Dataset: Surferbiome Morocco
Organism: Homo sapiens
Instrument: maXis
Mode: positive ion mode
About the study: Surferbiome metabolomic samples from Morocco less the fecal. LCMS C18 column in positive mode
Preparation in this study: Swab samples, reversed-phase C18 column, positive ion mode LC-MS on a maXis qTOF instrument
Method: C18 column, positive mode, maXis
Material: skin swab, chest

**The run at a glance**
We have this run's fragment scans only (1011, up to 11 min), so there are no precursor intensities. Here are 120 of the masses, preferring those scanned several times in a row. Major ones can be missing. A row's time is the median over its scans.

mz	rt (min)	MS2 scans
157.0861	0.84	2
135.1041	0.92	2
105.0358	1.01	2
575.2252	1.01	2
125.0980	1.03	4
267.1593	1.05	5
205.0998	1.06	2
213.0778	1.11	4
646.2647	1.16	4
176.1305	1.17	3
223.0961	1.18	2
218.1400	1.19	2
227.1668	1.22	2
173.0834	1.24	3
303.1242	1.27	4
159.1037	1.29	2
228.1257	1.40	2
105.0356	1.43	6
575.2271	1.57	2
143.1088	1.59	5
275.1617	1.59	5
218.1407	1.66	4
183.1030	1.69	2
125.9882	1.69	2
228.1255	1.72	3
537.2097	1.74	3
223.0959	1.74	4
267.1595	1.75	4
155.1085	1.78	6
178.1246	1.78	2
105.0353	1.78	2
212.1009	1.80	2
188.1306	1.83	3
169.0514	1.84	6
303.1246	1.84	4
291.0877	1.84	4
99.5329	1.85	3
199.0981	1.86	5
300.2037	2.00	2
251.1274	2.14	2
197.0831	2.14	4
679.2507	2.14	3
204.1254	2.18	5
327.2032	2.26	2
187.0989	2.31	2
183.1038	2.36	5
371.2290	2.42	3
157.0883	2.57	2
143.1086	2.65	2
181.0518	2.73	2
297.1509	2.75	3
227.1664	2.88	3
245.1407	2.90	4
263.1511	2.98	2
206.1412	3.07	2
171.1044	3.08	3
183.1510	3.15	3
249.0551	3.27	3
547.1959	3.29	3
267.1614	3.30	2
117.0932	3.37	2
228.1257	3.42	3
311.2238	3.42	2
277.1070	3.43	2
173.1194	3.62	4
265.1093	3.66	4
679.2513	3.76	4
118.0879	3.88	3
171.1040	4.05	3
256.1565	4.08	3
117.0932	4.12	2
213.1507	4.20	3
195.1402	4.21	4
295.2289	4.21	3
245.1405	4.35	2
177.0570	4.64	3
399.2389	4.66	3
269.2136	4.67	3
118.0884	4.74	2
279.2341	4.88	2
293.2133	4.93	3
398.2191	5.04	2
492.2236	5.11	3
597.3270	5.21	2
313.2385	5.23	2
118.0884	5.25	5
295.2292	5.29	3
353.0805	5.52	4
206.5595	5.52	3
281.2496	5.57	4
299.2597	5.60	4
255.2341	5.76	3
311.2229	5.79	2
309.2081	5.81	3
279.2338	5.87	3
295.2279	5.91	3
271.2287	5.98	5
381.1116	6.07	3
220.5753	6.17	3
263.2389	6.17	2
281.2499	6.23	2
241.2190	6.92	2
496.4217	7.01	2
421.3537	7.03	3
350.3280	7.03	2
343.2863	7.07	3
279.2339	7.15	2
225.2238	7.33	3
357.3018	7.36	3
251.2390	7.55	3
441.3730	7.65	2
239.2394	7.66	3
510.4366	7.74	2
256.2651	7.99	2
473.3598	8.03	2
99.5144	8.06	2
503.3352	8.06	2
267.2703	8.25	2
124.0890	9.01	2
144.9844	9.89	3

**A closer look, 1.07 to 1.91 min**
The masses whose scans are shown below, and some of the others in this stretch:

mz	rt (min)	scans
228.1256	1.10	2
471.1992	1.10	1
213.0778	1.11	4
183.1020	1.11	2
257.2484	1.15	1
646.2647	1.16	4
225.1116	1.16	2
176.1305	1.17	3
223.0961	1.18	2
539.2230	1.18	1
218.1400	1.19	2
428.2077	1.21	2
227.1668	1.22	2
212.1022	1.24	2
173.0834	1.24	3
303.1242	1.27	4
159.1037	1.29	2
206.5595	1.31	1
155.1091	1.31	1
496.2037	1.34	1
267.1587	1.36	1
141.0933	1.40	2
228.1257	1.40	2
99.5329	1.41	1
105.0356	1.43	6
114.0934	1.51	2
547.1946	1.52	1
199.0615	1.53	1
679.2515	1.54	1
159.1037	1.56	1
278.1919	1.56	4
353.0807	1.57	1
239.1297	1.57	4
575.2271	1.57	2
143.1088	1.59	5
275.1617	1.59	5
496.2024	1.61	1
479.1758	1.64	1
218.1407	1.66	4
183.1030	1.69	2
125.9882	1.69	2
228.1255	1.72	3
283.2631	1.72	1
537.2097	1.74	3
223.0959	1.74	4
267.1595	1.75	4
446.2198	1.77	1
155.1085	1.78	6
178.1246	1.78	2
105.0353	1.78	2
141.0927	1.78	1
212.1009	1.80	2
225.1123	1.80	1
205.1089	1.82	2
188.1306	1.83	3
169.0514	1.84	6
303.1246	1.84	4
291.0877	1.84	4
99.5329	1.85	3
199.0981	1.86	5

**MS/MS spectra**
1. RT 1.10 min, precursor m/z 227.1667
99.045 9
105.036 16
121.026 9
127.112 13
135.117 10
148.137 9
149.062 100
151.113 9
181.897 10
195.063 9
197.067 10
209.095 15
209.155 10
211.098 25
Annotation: Ion formula probably C13H23O3+. The call may need more than this one scan. Much of the strong signal is not assigned to this ion.

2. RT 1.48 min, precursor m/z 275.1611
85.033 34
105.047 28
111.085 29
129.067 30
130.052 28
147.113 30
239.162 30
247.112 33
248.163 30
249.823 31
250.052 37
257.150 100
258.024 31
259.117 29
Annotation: Losses from the precursor: H2O to 257.150. By mass alone: 147.113 C6H15N2O2+. No formula scored well. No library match.

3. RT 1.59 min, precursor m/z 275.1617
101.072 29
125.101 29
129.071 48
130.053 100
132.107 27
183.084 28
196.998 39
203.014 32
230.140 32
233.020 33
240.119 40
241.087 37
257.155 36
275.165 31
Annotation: Losses from the precursor: CH3NO to 230.140. By mass alone: 129.071 C10H9+, 101.072 C4H9N2O+. No formula scored well. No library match.

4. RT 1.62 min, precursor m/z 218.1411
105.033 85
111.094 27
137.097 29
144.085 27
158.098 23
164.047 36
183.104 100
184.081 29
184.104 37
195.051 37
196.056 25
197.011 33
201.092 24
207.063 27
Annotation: Ion formula probably C10H20NO4+. Much of the strong signal is not assigned to this ion.

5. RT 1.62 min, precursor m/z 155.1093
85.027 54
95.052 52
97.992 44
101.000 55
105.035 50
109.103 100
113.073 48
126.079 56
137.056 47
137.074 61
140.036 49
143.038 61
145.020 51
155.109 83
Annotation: Ion formula probably C9H15O2+. A better scan would help confirm this. Much of the strong signal is not assigned to this ion.

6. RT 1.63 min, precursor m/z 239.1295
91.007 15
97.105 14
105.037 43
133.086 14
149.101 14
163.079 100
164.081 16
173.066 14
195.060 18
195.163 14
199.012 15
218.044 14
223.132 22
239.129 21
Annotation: Ion formula probably C13H19O4+. Much of the strong signal is not assigned to this ion.

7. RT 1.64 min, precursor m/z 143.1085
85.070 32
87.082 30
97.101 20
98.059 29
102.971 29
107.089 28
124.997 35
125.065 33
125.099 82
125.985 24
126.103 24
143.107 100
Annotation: C8H15O2+; most likely C8H14O2 as [M+H]+. No structure assigned.

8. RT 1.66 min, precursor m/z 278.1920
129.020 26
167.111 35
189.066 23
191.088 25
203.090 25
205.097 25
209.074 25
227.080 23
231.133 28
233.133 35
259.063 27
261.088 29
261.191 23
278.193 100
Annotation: Ion formula probably C20H24N+. Much of the strong signal is not assigned to this ion.

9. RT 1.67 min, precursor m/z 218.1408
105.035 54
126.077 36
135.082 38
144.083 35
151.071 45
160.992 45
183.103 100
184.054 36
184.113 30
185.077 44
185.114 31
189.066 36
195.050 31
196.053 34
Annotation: Ion formula probably C10H20NO4+. Much of the strong signal is not assigned to this ion.

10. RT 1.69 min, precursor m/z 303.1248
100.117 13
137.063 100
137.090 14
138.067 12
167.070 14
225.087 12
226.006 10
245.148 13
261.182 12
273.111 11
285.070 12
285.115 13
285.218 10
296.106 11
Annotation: Ion formula probably C17H19O5+. A better scan would help confirm this. Much of the strong signal is not assigned to this ion.

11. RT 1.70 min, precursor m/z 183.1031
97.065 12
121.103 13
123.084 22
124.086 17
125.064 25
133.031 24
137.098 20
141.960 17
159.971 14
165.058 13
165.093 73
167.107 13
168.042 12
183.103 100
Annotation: The ion is C10H15O3+.

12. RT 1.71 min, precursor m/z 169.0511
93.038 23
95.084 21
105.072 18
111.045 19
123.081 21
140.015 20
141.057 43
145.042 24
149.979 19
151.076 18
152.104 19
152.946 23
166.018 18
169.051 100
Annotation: Ion formula probably C8H9O4+. A better scan would help confirm this. Much of the strong signal is not assigned to this ion.

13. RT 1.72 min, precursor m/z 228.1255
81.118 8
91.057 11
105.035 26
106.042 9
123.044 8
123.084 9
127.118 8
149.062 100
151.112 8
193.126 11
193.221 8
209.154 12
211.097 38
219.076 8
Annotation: Ion formula probably C11H18NO4+. Confidence 0.57.
Peaks: 105.035 C7H5O+; 123.044 C7H7O2+; 149.062 C9H9O2+; 151.112 C10H15O+; 211.097 C11H15O4+

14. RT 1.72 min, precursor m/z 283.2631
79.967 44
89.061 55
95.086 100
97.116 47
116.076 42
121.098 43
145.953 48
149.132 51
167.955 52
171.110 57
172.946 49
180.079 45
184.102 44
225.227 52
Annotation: By mass alone: 89.061 C4H9O2+. No formula scored well. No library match.

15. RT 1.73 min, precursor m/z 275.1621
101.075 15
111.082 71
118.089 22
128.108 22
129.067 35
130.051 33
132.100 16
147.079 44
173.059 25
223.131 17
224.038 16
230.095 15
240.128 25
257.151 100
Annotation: Ion formula probably C12H23N2O5+. Confidence 0.58. Likely class: Carboxylic acids and derivatives.
Peaks: 111.082 C7H11O+; 128.108 C7H14NO+; 129.067 C5H9N2O2+; 130.051 C5H8NO3+; 147.079 C5H11N2O3+; 173.059 C6H9N2O4+; 223.131 C8H19N2O5+; 257.151 C12H21N2O4+
Candidates for C12H22N2O5 [M+H]+, with the chance of each: N(2)-(3-hydroxy-3-methylhexanoyl)-glutamine, CCCC(C)(O)CC(=O)NC(CCC(N)=O)C(=O)O, p=0.19; 5-amino-2-(3-hydroxyheptanoylamino)-5-oxopentanoic acid, CCCCC(O)CC(=O)NC(CCC(N)=O)C(=O)O (in silico), p=0.03; something else, p=0.78

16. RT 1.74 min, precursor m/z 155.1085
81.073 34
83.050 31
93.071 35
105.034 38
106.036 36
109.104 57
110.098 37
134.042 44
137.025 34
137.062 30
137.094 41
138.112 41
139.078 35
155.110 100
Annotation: The ion is C9H15O2+.

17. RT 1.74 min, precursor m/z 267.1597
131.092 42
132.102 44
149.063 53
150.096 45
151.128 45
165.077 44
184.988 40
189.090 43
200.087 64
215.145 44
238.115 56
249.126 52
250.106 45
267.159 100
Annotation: Ion formula probably C15H23O4+. A better scan would help confirm this. Much of the strong signal is not assigned to this ion.

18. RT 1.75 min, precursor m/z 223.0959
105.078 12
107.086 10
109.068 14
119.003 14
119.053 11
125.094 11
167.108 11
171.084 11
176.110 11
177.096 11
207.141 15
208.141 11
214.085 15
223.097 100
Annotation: Ion formula probably C10H16NaO4+. This ion alone may not settle the call.

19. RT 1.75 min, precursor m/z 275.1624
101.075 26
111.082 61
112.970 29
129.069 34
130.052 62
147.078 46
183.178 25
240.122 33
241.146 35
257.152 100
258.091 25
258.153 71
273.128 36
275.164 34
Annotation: Ion formula probably C12H23N2O5+.

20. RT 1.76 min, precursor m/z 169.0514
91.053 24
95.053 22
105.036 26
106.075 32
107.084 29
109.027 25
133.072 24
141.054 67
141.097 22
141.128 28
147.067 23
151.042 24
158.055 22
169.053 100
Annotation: Losses from the precursor: H2O to 151.042, CH2O2 + H2O to 105.036. No formula scored well. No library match.

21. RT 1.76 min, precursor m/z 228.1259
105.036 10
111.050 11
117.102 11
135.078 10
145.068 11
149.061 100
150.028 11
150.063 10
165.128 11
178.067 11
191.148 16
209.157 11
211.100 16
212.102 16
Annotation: Ion formula probably C11H18NO4+. A better scan would help confirm this.

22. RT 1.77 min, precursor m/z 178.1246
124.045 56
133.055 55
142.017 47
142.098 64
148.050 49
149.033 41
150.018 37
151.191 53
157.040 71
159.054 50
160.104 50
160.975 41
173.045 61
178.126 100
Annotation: Ion formula probably C11H16NO+. A better scan would help confirm this. Much of the strong signal is not assigned to this ion.

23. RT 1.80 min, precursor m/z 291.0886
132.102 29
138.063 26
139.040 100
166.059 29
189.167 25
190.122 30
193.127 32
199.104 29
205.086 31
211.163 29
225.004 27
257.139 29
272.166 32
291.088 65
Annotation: The ion is C15H15O6+. A better scan would help confirm this. Much of the strong signal is not assigned to this ion.

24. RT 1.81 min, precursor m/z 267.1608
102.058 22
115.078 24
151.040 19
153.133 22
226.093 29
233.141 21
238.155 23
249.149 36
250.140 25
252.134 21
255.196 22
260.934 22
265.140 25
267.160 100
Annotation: Ion formula probably C15H23O4+.

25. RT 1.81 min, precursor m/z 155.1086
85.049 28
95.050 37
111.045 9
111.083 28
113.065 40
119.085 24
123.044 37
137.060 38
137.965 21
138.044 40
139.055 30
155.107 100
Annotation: The ion is C9H15O2+. A better scan would help confirm this.

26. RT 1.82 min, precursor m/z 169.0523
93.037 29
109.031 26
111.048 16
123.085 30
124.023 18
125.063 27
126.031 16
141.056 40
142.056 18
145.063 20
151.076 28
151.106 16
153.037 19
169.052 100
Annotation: Ion formula probably C8H9O4+. A better scan would help confirm this.

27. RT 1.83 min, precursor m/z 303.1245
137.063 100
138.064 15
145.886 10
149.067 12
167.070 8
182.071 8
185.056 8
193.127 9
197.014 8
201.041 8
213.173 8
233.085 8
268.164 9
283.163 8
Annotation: The ion is C17H19O5+. A better scan would help confirm this. Much of the strong signal is not assigned to this ion.

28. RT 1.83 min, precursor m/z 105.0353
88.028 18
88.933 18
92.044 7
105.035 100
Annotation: Ion formula probably C7H5O+. Possibly formed in the source.

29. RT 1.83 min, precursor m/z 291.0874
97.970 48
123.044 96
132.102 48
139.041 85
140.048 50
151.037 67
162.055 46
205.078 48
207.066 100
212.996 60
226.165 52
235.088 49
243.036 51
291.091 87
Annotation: Ion formula probably C15H15O6+. A better scan would help confirm this. Much of the strong signal is not assigned to this ion.

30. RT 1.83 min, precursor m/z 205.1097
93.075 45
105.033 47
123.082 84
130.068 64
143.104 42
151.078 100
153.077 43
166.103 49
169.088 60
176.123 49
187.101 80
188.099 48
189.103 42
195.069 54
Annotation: Ion formula probably C9H17O5+. A better scan would help confirm this. Much of the strong signal is not assigned to this ion.

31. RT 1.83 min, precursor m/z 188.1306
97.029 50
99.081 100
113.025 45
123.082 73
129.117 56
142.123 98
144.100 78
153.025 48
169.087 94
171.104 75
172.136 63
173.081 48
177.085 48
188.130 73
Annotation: C9H18NO3+; most likely C9H17NO3 as [M+H]+. No structure assigned.

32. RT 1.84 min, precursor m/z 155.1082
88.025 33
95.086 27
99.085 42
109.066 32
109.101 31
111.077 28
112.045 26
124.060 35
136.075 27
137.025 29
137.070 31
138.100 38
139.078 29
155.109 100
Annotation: Ion formula probably C9H15O2+. Much of the strong signal is not assigned to this ion.

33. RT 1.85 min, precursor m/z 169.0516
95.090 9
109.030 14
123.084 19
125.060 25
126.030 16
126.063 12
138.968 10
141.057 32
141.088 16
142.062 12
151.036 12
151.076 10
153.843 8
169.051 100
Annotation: Ion formula probably C8H9O4+.

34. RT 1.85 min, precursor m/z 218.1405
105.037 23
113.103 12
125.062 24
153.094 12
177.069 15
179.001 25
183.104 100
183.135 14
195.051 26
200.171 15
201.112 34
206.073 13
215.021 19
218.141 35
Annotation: The ion is C10H20NO4+.

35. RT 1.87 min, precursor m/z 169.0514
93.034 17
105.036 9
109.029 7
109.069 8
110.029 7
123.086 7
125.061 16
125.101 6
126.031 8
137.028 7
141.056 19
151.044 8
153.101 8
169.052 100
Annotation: Ion formula probably C8H9O4+.

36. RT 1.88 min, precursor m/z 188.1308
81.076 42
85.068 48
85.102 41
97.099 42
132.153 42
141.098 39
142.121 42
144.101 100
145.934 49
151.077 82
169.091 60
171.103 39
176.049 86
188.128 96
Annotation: Ion formula probably C9H18NO3+. A better scan would help confirm this. Much of the strong signal is not assigned to this ion.

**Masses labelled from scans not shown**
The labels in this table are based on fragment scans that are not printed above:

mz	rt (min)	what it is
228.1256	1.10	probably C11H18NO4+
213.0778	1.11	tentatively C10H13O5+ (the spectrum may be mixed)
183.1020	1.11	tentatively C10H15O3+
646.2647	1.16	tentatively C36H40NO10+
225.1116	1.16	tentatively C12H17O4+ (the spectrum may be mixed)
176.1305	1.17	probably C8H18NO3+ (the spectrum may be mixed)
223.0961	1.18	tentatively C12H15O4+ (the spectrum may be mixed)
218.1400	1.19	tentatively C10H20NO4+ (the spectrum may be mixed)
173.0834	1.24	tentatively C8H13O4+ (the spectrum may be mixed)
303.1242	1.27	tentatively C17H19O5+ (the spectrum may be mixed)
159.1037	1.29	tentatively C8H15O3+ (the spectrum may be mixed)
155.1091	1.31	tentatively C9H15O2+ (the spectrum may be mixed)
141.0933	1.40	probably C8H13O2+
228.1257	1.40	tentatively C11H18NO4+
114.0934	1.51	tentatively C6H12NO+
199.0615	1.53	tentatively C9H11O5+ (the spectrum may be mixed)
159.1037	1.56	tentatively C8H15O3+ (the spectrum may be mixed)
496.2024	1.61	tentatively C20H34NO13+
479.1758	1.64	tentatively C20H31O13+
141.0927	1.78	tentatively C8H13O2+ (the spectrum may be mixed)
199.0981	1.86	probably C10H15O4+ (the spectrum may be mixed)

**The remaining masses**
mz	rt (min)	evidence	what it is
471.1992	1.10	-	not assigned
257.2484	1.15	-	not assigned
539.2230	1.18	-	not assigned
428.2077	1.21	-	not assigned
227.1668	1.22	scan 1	tentatively C13H23O3+ (the spectrum may be mixed)
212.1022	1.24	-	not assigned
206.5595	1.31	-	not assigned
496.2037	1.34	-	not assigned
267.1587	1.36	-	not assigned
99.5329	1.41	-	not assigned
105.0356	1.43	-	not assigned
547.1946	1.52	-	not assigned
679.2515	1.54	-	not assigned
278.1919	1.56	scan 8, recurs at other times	tentatively C20H24N+ (the spectrum may be mixed) (perhaps background, or a peak's tail)
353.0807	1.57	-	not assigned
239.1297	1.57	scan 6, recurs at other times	tentatively C13H19O4+ (the spectrum may be mixed) (perhaps background, or a peak's tail)
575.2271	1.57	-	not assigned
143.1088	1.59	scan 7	probably C8H14O2 [M+H]+
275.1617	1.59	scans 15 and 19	tentatively C12H23N2O5+
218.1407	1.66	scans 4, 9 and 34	tentatively C10H20NO4+ (the spectrum may be mixed)
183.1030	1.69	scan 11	probably C10H15O3+
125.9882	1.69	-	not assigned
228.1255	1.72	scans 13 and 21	tentatively C11H18NO4+
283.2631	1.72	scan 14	not assigned
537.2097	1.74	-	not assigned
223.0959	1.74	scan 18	tentatively C10H16NaO4+
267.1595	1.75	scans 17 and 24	tentatively C15H23O4+ (the spectrum may be mixed)
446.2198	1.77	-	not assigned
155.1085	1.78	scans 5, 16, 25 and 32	tentatively C9H15O2+ (the spectrum may be mixed)
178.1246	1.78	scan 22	tentatively C11H16NO+ (the spectrum may be mixed)
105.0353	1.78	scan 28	tentatively C7H5O+
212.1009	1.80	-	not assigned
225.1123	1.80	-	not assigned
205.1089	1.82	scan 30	tentatively C9H17O5+ (the spectrum may be mixed)
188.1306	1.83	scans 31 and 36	probably C9H17NO3 [M+H]+
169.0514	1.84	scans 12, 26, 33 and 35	tentatively C8H9O4+ (the spectrum may be mixed)
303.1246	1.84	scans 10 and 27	tentatively C17H19O5+ (the spectrum may be mixed)
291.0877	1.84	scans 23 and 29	probably C15H15O6+ (the spectrum may be mixed)
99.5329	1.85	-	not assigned